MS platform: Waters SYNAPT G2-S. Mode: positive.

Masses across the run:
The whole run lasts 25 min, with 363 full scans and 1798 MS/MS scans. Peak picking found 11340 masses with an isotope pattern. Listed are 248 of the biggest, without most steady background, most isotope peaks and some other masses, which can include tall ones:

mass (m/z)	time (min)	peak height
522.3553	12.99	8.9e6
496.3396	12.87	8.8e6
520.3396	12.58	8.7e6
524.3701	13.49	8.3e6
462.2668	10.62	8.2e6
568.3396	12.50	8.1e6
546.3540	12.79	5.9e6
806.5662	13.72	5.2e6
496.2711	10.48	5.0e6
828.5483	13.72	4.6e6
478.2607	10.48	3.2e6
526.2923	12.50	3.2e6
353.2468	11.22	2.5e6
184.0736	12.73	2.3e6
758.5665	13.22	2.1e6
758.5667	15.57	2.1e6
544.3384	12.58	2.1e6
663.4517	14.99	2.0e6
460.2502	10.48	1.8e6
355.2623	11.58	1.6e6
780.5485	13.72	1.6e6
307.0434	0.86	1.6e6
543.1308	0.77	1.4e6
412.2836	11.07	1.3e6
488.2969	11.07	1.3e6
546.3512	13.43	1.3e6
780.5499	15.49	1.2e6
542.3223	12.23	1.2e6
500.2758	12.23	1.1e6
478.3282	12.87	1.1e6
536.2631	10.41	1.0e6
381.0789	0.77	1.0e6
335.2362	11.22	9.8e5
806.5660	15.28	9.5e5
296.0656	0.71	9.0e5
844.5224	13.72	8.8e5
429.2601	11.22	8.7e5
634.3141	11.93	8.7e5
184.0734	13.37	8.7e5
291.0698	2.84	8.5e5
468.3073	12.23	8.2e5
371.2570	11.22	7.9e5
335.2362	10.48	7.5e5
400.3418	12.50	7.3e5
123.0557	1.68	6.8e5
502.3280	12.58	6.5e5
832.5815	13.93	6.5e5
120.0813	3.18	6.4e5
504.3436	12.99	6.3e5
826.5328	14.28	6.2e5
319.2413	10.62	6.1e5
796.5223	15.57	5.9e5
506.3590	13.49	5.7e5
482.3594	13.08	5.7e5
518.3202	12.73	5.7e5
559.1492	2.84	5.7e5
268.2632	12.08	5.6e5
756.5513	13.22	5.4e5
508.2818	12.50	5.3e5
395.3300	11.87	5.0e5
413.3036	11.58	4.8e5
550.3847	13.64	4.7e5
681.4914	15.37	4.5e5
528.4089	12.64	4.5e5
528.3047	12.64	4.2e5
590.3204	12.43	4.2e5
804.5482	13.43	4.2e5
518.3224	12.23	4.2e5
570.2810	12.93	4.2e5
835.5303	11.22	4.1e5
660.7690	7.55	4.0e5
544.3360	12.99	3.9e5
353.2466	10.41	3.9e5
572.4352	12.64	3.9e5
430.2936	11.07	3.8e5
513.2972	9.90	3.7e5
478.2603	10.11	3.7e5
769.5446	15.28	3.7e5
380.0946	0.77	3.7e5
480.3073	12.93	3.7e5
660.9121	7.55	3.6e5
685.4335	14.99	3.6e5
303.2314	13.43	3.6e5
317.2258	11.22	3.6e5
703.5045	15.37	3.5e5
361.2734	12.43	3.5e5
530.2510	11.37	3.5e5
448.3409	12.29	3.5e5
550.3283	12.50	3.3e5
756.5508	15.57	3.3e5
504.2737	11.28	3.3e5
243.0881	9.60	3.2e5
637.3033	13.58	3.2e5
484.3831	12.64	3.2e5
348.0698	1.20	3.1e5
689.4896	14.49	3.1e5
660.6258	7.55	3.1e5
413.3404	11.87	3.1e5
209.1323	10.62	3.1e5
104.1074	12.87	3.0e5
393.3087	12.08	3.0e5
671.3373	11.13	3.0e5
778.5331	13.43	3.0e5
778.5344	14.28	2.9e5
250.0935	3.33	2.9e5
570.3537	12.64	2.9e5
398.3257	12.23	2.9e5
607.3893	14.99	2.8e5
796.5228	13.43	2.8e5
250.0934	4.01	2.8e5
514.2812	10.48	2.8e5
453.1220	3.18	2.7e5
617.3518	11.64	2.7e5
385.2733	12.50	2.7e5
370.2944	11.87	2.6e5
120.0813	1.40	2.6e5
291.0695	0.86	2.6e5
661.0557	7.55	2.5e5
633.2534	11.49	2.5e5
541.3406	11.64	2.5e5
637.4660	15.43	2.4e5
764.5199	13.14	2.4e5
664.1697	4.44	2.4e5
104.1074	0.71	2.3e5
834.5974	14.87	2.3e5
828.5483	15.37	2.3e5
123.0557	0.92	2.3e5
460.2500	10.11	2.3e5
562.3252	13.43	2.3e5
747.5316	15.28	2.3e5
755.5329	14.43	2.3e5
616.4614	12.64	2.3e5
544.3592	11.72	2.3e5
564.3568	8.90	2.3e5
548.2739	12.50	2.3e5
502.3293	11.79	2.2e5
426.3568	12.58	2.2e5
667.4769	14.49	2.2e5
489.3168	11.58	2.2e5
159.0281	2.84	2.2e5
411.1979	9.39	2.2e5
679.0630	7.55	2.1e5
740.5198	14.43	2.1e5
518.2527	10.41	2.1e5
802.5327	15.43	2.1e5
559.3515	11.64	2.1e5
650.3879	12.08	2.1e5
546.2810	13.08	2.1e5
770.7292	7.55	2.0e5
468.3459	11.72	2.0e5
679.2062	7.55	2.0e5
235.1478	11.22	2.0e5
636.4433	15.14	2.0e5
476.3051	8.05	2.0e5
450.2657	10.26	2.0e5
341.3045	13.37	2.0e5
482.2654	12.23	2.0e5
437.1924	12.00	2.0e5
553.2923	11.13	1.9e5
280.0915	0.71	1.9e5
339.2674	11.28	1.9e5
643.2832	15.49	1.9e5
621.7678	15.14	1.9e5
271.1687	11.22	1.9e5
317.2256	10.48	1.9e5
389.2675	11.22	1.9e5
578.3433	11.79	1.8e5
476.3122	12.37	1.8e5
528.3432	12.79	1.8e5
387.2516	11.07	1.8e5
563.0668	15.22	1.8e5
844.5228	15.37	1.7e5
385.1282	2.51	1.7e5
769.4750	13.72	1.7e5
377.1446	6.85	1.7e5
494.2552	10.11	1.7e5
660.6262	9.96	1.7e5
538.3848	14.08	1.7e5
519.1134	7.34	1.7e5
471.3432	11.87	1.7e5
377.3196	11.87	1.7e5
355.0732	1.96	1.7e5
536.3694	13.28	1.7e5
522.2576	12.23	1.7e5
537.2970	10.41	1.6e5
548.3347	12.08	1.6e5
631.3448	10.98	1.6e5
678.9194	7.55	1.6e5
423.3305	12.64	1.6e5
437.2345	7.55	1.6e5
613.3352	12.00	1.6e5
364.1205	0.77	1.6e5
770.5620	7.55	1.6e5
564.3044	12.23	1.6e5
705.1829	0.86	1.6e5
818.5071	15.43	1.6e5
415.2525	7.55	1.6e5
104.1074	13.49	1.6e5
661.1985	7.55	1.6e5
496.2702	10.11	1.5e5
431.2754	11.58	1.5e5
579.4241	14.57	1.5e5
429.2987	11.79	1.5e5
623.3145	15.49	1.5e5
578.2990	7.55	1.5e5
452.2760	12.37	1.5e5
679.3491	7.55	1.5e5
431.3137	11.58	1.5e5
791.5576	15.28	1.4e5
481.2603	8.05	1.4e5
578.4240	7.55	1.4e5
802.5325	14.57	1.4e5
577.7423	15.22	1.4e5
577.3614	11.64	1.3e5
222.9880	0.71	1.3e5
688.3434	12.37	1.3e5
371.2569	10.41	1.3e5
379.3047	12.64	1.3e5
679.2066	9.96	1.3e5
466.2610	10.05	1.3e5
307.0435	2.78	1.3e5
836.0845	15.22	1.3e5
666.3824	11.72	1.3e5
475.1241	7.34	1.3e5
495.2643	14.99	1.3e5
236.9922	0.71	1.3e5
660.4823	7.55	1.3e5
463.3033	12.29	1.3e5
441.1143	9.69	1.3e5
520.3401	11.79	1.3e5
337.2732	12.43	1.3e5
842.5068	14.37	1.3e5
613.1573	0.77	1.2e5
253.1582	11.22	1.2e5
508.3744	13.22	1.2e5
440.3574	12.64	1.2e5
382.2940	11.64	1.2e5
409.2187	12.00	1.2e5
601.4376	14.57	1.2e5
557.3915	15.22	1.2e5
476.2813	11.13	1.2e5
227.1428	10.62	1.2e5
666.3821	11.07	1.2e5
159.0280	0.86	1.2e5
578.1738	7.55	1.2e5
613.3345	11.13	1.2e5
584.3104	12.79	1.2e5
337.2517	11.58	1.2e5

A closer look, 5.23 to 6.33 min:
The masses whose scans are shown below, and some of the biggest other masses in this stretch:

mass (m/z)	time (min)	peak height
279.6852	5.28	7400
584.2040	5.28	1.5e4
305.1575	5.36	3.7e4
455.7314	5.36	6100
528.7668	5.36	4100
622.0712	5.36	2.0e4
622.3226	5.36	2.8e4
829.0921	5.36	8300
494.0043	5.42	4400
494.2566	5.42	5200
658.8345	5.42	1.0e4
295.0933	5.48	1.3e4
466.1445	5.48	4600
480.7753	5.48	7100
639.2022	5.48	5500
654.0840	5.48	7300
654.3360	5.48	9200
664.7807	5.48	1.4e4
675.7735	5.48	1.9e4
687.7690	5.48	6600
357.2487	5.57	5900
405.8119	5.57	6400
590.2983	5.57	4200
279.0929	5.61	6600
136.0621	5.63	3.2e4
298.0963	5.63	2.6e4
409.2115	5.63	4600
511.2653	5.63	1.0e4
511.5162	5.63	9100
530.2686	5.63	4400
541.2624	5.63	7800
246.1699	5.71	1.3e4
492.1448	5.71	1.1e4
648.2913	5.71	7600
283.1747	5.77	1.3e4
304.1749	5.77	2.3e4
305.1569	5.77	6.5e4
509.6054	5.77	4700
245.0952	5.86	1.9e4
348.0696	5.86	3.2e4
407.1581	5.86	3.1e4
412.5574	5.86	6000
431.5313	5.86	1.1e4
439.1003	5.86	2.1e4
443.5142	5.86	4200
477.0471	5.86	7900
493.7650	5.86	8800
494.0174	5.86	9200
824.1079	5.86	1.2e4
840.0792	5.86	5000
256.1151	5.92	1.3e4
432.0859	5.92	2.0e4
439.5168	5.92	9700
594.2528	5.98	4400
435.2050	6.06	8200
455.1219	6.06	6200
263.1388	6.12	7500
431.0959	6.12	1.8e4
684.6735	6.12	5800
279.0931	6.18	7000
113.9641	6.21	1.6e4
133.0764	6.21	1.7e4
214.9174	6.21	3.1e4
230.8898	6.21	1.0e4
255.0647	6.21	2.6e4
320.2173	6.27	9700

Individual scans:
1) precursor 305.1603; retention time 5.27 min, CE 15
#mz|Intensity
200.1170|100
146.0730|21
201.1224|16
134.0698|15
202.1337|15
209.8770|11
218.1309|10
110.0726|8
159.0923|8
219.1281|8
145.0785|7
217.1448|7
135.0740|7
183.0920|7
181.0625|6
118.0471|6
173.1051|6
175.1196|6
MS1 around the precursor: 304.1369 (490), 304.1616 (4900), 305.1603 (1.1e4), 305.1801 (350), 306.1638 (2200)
By mass alone: 159.0923 C10H11N2+. Tentative formulas, best first: C15H21N4O3+, score 0.39. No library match.

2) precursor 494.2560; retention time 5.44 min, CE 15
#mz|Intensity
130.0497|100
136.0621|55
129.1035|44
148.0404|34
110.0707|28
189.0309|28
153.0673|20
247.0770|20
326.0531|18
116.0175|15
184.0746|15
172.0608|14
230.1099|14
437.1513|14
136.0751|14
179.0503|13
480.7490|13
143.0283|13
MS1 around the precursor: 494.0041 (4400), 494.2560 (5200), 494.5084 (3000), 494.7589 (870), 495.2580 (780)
By mass alone: 136.0621 C5H6N5+, 130.0497 C5H8NO3+. Possible markers: 136.0621 (protonated adenine). Formula: undetermined. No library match. The spectrum may be mixed.

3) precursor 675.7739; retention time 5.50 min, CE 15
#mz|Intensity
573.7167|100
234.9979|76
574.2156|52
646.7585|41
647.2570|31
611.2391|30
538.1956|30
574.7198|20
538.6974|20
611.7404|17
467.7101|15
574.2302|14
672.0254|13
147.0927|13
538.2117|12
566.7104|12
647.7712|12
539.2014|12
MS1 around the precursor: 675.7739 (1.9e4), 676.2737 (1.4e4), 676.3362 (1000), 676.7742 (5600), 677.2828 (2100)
Reads as multiply charged ion. This ion alone may not settle the call. The spectrum may be mixed.

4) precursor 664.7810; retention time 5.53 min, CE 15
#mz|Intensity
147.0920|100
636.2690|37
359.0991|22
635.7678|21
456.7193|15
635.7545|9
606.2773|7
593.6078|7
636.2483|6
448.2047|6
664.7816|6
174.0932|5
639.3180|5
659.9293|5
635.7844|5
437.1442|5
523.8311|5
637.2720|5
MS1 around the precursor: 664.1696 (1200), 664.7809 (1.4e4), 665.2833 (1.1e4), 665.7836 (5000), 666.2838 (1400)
Reads as multiply charged ion. This ion alone may not settle the call. The spectrum may be mixed.

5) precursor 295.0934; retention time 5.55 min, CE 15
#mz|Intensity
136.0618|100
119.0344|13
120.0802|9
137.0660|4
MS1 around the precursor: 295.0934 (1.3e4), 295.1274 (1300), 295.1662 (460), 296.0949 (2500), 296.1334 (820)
C14H12N6O3, seen as [M+H-H2O]+; assigned to Pteroic acid, Nc1nc(O)c2nc(CNc3ccc(C(=O)O)cc3)cnc2n1. This scan alone may not settle the call.
Possible structures for C14H12N6O3 [M+H-H2O]+ (probability):
- Pteroic acid, Nc1nc(O)c2nc(CNc3ccc(C(=O)O)cc3)cnc2n1 (91%)
- none of these (9%)
Peaks:
- m/z 136.0618 C5H6N5+

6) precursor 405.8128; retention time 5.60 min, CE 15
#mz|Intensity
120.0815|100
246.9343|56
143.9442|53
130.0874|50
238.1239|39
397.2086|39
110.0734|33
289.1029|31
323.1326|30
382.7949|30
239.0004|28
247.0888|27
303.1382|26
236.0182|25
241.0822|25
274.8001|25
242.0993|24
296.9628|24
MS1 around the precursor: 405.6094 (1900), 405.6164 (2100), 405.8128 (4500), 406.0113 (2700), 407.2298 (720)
By mass alone: 130.0874 C6H12NO2+, 120.0815 C8H10N+. Possible markers: 120.0815 (phenylalanine immonium). Formula: undetermined. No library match. The spectrum may be mixed.

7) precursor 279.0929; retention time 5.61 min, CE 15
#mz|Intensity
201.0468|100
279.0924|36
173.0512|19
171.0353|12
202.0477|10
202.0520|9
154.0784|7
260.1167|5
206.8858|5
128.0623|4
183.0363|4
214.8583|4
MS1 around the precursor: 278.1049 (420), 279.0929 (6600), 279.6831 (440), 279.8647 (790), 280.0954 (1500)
[M+H]+ of C18H15OP; best candidate, uncertain: Triphenylphosphine oxide, O=P(c1ccccc1)(c1ccccc1)c1ccccc1. This scan alone may not settle the call.
Possible structures for C18H15OP [M+H]+ (probability):
- Triphenylphosphine oxide, O=P(c1ccccc1)(c1ccccc1)c1ccccc1 (70%)
- none of these (30%)
Peaks:
- m/z 201.0468 C12H10OP+ loss of C6H6
- m/z 279.0924 C18H16OP+ (precursor)

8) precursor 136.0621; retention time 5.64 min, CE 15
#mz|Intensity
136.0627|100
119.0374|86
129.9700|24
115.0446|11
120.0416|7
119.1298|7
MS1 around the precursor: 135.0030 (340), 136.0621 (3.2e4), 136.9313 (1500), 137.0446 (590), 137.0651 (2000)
Losses from the precursor: NH3 to 119.0374. Formula: undetermined. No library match.

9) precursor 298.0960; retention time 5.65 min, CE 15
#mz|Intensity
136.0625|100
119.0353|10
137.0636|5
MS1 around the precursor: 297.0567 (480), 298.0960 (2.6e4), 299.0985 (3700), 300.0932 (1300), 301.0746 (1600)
[M+H]+ of C11H15N5O3S, probably 5'-methylthioadenosine, CSCC1OC(n2cnc3c(N)ncnc32)C(O)C1O.
Possible structures for C11H15N5O3S [M+H]+ (probability):
- 5'-methylthioadenosine, CSCC1OC(n2cnc3c(N)ncnc32)C(O)C1O (73%)
- none of these (27%)
Peaks:
- m/z 119.0353 C5H3N4+
- m/z 136.0625 C5H6N5+ protonated adenine

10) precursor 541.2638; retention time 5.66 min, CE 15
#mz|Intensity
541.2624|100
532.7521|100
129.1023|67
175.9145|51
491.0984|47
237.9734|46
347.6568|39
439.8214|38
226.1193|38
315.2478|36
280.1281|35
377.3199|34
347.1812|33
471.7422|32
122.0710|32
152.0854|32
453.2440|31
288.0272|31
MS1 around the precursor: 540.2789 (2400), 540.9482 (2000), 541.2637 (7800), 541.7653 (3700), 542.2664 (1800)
By mass alone: 122.0710 C6H8N3+. Formula: undetermined. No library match. The spectrum may be mixed.

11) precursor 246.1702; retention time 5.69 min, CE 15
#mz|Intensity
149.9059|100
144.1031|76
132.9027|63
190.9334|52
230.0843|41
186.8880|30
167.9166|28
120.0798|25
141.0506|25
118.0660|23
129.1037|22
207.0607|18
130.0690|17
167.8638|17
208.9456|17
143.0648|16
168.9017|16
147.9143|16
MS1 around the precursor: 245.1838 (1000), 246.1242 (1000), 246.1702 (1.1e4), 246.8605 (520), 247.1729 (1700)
Ion formula probably C12H24NO4+. This scan alone may not settle the call. Some main peaks are unassigned, so the spectrum may be mixed.

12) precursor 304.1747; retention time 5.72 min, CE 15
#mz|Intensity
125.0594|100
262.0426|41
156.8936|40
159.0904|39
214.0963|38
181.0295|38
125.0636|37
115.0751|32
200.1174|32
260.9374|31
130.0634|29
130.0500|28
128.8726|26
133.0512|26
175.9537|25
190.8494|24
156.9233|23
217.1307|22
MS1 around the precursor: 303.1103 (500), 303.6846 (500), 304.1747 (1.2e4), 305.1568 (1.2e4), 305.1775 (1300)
By mass alone: 130.0500 C5H8NO3+. Formula: undetermined. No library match.

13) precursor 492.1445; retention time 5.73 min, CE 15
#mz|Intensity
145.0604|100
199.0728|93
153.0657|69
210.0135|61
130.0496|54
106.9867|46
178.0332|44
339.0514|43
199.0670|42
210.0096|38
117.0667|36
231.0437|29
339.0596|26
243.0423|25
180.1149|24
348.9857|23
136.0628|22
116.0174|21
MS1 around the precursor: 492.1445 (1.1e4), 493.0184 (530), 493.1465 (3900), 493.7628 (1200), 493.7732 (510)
By mass alone: 130.0496 C5H8NO3+. Formula: undetermined. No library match.

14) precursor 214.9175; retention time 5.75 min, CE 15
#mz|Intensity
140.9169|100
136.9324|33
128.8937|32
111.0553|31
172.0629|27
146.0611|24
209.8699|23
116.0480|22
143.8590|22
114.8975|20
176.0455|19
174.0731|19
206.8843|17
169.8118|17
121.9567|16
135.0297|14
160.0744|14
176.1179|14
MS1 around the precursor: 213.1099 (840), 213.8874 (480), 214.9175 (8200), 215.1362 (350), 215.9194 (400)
Formula: undetermined. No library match.

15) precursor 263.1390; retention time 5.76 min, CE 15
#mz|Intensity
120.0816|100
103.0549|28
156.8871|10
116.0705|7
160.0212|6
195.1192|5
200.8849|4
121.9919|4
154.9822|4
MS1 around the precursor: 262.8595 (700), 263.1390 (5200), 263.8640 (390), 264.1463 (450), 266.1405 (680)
C14H19N2O3+; most likely C14H18N2O3 as [M+H]+. No structure assigned. Class: Carboxylic acids and derivatives.
Peaks:
- m/z 103.0549 C8H7+
- m/z 116.0705 C5H10NO2+
- m/z 120.0816 C8H10N+

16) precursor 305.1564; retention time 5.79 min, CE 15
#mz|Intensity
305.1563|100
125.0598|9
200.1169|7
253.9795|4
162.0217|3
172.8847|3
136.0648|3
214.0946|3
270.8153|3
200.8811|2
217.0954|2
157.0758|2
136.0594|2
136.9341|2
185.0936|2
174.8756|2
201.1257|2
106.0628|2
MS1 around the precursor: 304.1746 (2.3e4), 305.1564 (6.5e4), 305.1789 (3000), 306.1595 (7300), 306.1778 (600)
Losses from the precursor: C3H9NO2 to 214.0946. Formula: undetermined. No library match.

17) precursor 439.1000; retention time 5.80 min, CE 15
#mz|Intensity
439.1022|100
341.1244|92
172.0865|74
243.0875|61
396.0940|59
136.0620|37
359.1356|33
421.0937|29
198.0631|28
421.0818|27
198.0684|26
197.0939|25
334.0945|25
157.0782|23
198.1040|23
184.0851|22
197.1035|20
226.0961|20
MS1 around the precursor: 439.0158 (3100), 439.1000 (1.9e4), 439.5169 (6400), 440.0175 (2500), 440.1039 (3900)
Losses from the precursor: HPO3 to 359.1356, H3PO4 to 341.1244. Formula: undetermined. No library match. The spectrum may be mixed.

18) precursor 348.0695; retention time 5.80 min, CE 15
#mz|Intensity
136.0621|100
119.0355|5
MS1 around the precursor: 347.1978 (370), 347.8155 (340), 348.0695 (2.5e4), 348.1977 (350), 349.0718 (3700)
[M+H]+ of C10H14N5O7P; probably adenosine 5'-monophosphate, Nc1ncnc2c1ncn2C1OC(COP(=O)(O)O)C(O)C1O or a near isomer.
Possible structures for C10H14N5O7P [M+H]+ (probability):
- adenosine 5'-monophosphate, Nc1ncnc2c1ncn2C1OC(COP(=O)(O)O)C(O)C1O (28%)
- 3'-AMP, Nc1ncnc2c1ncn2C1OC(CO)C(OP(=O)(O)O)C1O (5%)
- 2'-Adenylic acid, Nc1ncnc2c1ncn2C1OC(CO)C(O)C1OP(=O)(O)O (4%)
- none of these (63%)
Peaks:
- m/z 119.0355 C5H3N4+
- m/z 136.0621 C5H6N5+

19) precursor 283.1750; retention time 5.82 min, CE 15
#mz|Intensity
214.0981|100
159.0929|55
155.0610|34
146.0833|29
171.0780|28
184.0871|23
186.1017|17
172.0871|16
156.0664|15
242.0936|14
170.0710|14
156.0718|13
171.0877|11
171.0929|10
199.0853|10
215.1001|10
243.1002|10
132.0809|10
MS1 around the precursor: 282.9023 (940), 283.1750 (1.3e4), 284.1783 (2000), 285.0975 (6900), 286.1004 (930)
By mass alone: 171.0877 C6H11N4O2+, 132.0809 C9H10N+. Formula: undetermined. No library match.

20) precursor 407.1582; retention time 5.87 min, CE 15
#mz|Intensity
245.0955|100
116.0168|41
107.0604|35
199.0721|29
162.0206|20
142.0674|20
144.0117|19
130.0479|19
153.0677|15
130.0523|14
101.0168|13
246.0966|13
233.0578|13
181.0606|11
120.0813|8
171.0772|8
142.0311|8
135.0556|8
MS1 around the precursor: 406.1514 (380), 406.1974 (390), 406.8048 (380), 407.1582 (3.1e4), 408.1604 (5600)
Ion formula probably C15H27N4O7S+.
Peaks:
- m/z 101.0168 C3H5N2S+
- m/z 107.0604 C6H7N2+
- m/z 116.0168 C4H6NOS+
- m/z 120.0813 C8H10N+
- m/z 130.0523 C8H6N2+•
- m/z 135.0556 C7H7N2O+
- m/z 144.0117 C5H6NO2S+
- m/z 171.0772 C7H11N2O3+
- m/z 181.0606 C8H9N2O3+
- m/z 199.0721 C8H11N2O4+
- m/z 245.0955 C10H17N2O3S+

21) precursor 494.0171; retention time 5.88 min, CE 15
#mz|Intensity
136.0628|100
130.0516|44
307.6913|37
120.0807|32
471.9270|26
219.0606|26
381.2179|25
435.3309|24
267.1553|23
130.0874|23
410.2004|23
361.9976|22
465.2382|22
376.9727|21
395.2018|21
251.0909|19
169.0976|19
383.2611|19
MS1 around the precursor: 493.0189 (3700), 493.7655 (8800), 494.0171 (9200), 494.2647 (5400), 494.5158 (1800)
By mass alone: 169.0976 C8H13N2O2+, 130.0874 C6H12NO2+, 120.0807 C8H10N+. Possible markers: 120.0807 (phenylalanine immonium). Formula: undetermined. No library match. The spectrum may be mixed.

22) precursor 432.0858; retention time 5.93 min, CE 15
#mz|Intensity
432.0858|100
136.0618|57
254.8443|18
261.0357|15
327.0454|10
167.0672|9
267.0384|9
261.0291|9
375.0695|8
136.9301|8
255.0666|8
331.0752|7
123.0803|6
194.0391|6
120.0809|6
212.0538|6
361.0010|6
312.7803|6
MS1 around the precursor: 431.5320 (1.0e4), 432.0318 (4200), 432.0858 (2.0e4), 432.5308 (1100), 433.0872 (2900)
C14H23N3NaO7S2+; most likely C14H23N3O7S2 as [M+Na]+. No structure assigned. This scan alone may not settle the call. The spectrum may be mixed.
Possible structures for C14H23N3O7S2 [M+Na]+ (probability):
- CCSSCC(NC(=O)CCC(NC(C)=O)C(=O)O)C(=O)NCC(=O)O (in silico) (16%)
- none of these (84%)
Peaks:
- m/z 120.0809 C8H10N+
- m/z 123.0803 C8H11O+
- m/z 136.0618 C4H10NO4+
- m/z 255.0666 C10H16NaO4S+
- m/z 261.0357 C7H14N2NaO3S2+
- m/z 327.0454 C11H16N2NaO4S2+
- m/z 331.0752 C11H20N2NaO4S2+
- m/z 361.0010 C9H12N3NaO7S2+•
- m/z 375.0695 C14H19N2O6S2+
- m/z 432.0858 C14H23N3NaO7S2+ (precursor)

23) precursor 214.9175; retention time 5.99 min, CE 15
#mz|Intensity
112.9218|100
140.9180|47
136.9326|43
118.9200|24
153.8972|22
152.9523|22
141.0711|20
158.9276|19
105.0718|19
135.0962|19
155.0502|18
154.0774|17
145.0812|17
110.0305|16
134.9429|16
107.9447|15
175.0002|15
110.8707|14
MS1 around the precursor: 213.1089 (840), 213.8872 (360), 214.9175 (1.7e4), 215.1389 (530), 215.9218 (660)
Losses from the precursor: C2H2O3 to 140.9180. Formula: undetermined. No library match.

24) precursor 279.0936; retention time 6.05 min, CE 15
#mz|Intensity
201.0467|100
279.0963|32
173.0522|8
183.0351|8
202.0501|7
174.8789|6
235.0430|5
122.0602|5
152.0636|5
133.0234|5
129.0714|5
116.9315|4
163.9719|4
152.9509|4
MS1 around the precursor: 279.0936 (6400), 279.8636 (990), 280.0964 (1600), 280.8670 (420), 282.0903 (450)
[M+H]+ of C18H15OP; best candidate, uncertain: Triphenylphosphine oxide, O=P(c1ccccc1)(c1ccccc1)c1ccccc1. Class: Benzene and substituted derivatives.
Possible structures for C18H15OP [M+H]+ (probability):
- Triphenylphosphine oxide, O=P(c1ccccc1)(c1ccccc1)c1ccccc1 (58%)
- none of these (42%)
Peaks:
- m/z 201.0467 C12H10OP+ loss of C6H6
- m/z 279.0963 C18H16OP+ (precursor)

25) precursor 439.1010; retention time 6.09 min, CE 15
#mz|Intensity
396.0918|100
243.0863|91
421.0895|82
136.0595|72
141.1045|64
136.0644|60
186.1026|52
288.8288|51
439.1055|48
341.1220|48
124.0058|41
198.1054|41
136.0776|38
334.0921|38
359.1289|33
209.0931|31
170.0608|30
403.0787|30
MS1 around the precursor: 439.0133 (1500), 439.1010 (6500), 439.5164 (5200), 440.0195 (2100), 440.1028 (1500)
Formula: undetermined. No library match. The spectrum may be mixed.

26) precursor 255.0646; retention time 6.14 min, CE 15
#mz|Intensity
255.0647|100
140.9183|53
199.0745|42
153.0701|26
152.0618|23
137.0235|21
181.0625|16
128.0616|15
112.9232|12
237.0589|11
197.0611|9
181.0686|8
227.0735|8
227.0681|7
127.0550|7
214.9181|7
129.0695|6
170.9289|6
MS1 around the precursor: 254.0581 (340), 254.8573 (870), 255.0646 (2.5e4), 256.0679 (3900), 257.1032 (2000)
Composition C15H11O4+; not identified further.

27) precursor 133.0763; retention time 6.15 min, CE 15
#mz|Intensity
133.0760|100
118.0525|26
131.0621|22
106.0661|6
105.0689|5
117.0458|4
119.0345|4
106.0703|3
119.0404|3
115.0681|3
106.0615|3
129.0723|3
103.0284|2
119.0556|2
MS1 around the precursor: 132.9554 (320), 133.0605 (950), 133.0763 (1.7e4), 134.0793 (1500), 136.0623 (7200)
Ion formula probably C8H9N2+. This spectrum alone may not be enough to confirm it.

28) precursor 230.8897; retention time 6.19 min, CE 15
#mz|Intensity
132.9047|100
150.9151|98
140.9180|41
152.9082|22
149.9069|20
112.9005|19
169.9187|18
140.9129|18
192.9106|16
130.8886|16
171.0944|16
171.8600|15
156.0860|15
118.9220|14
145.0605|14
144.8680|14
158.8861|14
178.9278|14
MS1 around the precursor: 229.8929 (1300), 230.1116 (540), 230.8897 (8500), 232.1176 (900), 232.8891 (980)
Formula: undetermined. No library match.

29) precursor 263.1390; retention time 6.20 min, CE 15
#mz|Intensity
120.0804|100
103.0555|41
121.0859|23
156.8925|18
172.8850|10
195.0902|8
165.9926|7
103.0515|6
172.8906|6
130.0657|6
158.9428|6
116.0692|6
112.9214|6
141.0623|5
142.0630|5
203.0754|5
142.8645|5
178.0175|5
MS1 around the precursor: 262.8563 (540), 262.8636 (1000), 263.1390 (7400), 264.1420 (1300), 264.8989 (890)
Ion formula probably C14H19N2O3+. Class: Carboxylic acids and derivatives.
Peaks:
- m/z 103.0515 C3H7N2O2+
- m/z 103.0555 C8H7+
- m/z 120.0804 C8H10N+
- m/z 130.0657 C9H8N+

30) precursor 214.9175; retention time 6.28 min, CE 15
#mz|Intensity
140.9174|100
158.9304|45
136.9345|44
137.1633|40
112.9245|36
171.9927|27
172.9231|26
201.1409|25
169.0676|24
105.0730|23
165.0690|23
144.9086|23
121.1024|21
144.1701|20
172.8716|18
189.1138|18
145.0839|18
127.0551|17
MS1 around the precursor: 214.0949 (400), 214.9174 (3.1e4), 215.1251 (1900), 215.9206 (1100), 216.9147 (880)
Losses from the precursor: C3H6 to 172.8716, C2H2O3 to 140.9174. Formula: undetermined. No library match.

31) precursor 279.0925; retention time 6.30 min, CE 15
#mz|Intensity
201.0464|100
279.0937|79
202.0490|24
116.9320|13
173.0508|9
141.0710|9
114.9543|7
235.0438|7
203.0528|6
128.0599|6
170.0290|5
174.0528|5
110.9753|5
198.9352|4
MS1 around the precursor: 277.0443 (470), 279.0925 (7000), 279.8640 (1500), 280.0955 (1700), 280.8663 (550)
[M+H]+ of C18H15OP; best candidate, uncertain: Triphenylphosphine oxide, O=P(c1ccccc1)(c1ccccc1)c1ccccc1. Class: Benzene and substituted derivatives.
Possible structures for C18H15OP [M+H]+ (probability):
- Triphenylphosphine oxide, O=P(c1ccccc1)(c1ccccc1)c1ccccc1 (58%)
- none of these (42%)
Peaks:
- m/z 201.0464 C12H10OP+ loss of C6H6
- m/z 279.0937 C18H16OP+ (precursor)

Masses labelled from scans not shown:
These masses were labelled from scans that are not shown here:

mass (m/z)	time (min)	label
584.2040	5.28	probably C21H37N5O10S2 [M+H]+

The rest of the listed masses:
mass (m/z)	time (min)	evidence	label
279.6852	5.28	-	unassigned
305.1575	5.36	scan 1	unassigned
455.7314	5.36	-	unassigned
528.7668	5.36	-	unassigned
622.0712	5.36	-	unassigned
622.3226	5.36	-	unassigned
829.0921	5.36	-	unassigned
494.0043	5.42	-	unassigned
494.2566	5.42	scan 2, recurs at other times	unassigned (perhaps background, or a peak's tail)
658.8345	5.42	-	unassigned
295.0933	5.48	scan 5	likely Pteroic acid, C14H12N6O3 [M+H-H2O]+
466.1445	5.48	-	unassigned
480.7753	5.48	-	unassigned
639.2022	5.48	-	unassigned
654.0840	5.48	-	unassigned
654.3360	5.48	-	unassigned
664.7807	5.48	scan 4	probably a multiply charged ion
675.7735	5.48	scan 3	probably a multiply charged ion
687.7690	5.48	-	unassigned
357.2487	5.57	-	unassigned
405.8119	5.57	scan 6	unassigned
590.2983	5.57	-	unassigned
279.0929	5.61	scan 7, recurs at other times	tentatively Triphenylphosphine oxide, C18H15OP [M+H]+, usually a lab contaminant (perhaps background, or a peak's tail)
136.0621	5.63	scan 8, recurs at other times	unassigned (perhaps background, or a peak's tail)
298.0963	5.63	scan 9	likely 5'-methylthioadenosine, C11H15N5O3S [M+H]+
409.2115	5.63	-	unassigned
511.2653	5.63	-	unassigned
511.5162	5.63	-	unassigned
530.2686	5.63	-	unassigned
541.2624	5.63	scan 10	unassigned
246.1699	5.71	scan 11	tentatively C12H24NO4+ (the spectrum may be mixed)
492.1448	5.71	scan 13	unassigned
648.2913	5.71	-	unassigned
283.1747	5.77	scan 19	unassigned
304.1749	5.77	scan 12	unassigned
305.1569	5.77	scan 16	unassigned
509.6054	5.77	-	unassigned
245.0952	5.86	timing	probably an in-source fragment of the molecule that gives 407.1581 (tentatively C15H27N4O7S+)
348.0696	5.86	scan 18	likely adenosine 5'-monophosphate or an isomer, C10H14N5O7P [M+H]+
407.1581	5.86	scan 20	tentatively C15H27N4O7S+
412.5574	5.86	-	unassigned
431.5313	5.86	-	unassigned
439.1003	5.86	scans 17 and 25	unassigned
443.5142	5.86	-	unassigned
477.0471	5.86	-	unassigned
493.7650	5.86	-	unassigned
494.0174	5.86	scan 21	unassigned
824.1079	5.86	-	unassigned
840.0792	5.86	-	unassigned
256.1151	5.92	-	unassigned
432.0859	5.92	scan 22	probably C14H23N3O7S2 [M+Na]+ (the spectrum may be mixed)
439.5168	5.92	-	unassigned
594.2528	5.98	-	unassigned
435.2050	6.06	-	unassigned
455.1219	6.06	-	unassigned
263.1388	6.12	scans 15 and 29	probably C14H18N2O3 [M+H]+
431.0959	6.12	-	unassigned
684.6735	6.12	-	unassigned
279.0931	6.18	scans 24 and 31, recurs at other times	tentatively Triphenylphosphine oxide, C18H15OP [M+H]+, usually a lab contaminant (perhaps background, or a peak's tail)
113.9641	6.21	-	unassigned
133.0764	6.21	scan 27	tentatively C8H9N2+
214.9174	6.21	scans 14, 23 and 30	unassigned
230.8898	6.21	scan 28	unassigned
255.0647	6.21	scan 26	probably C15H11O4+
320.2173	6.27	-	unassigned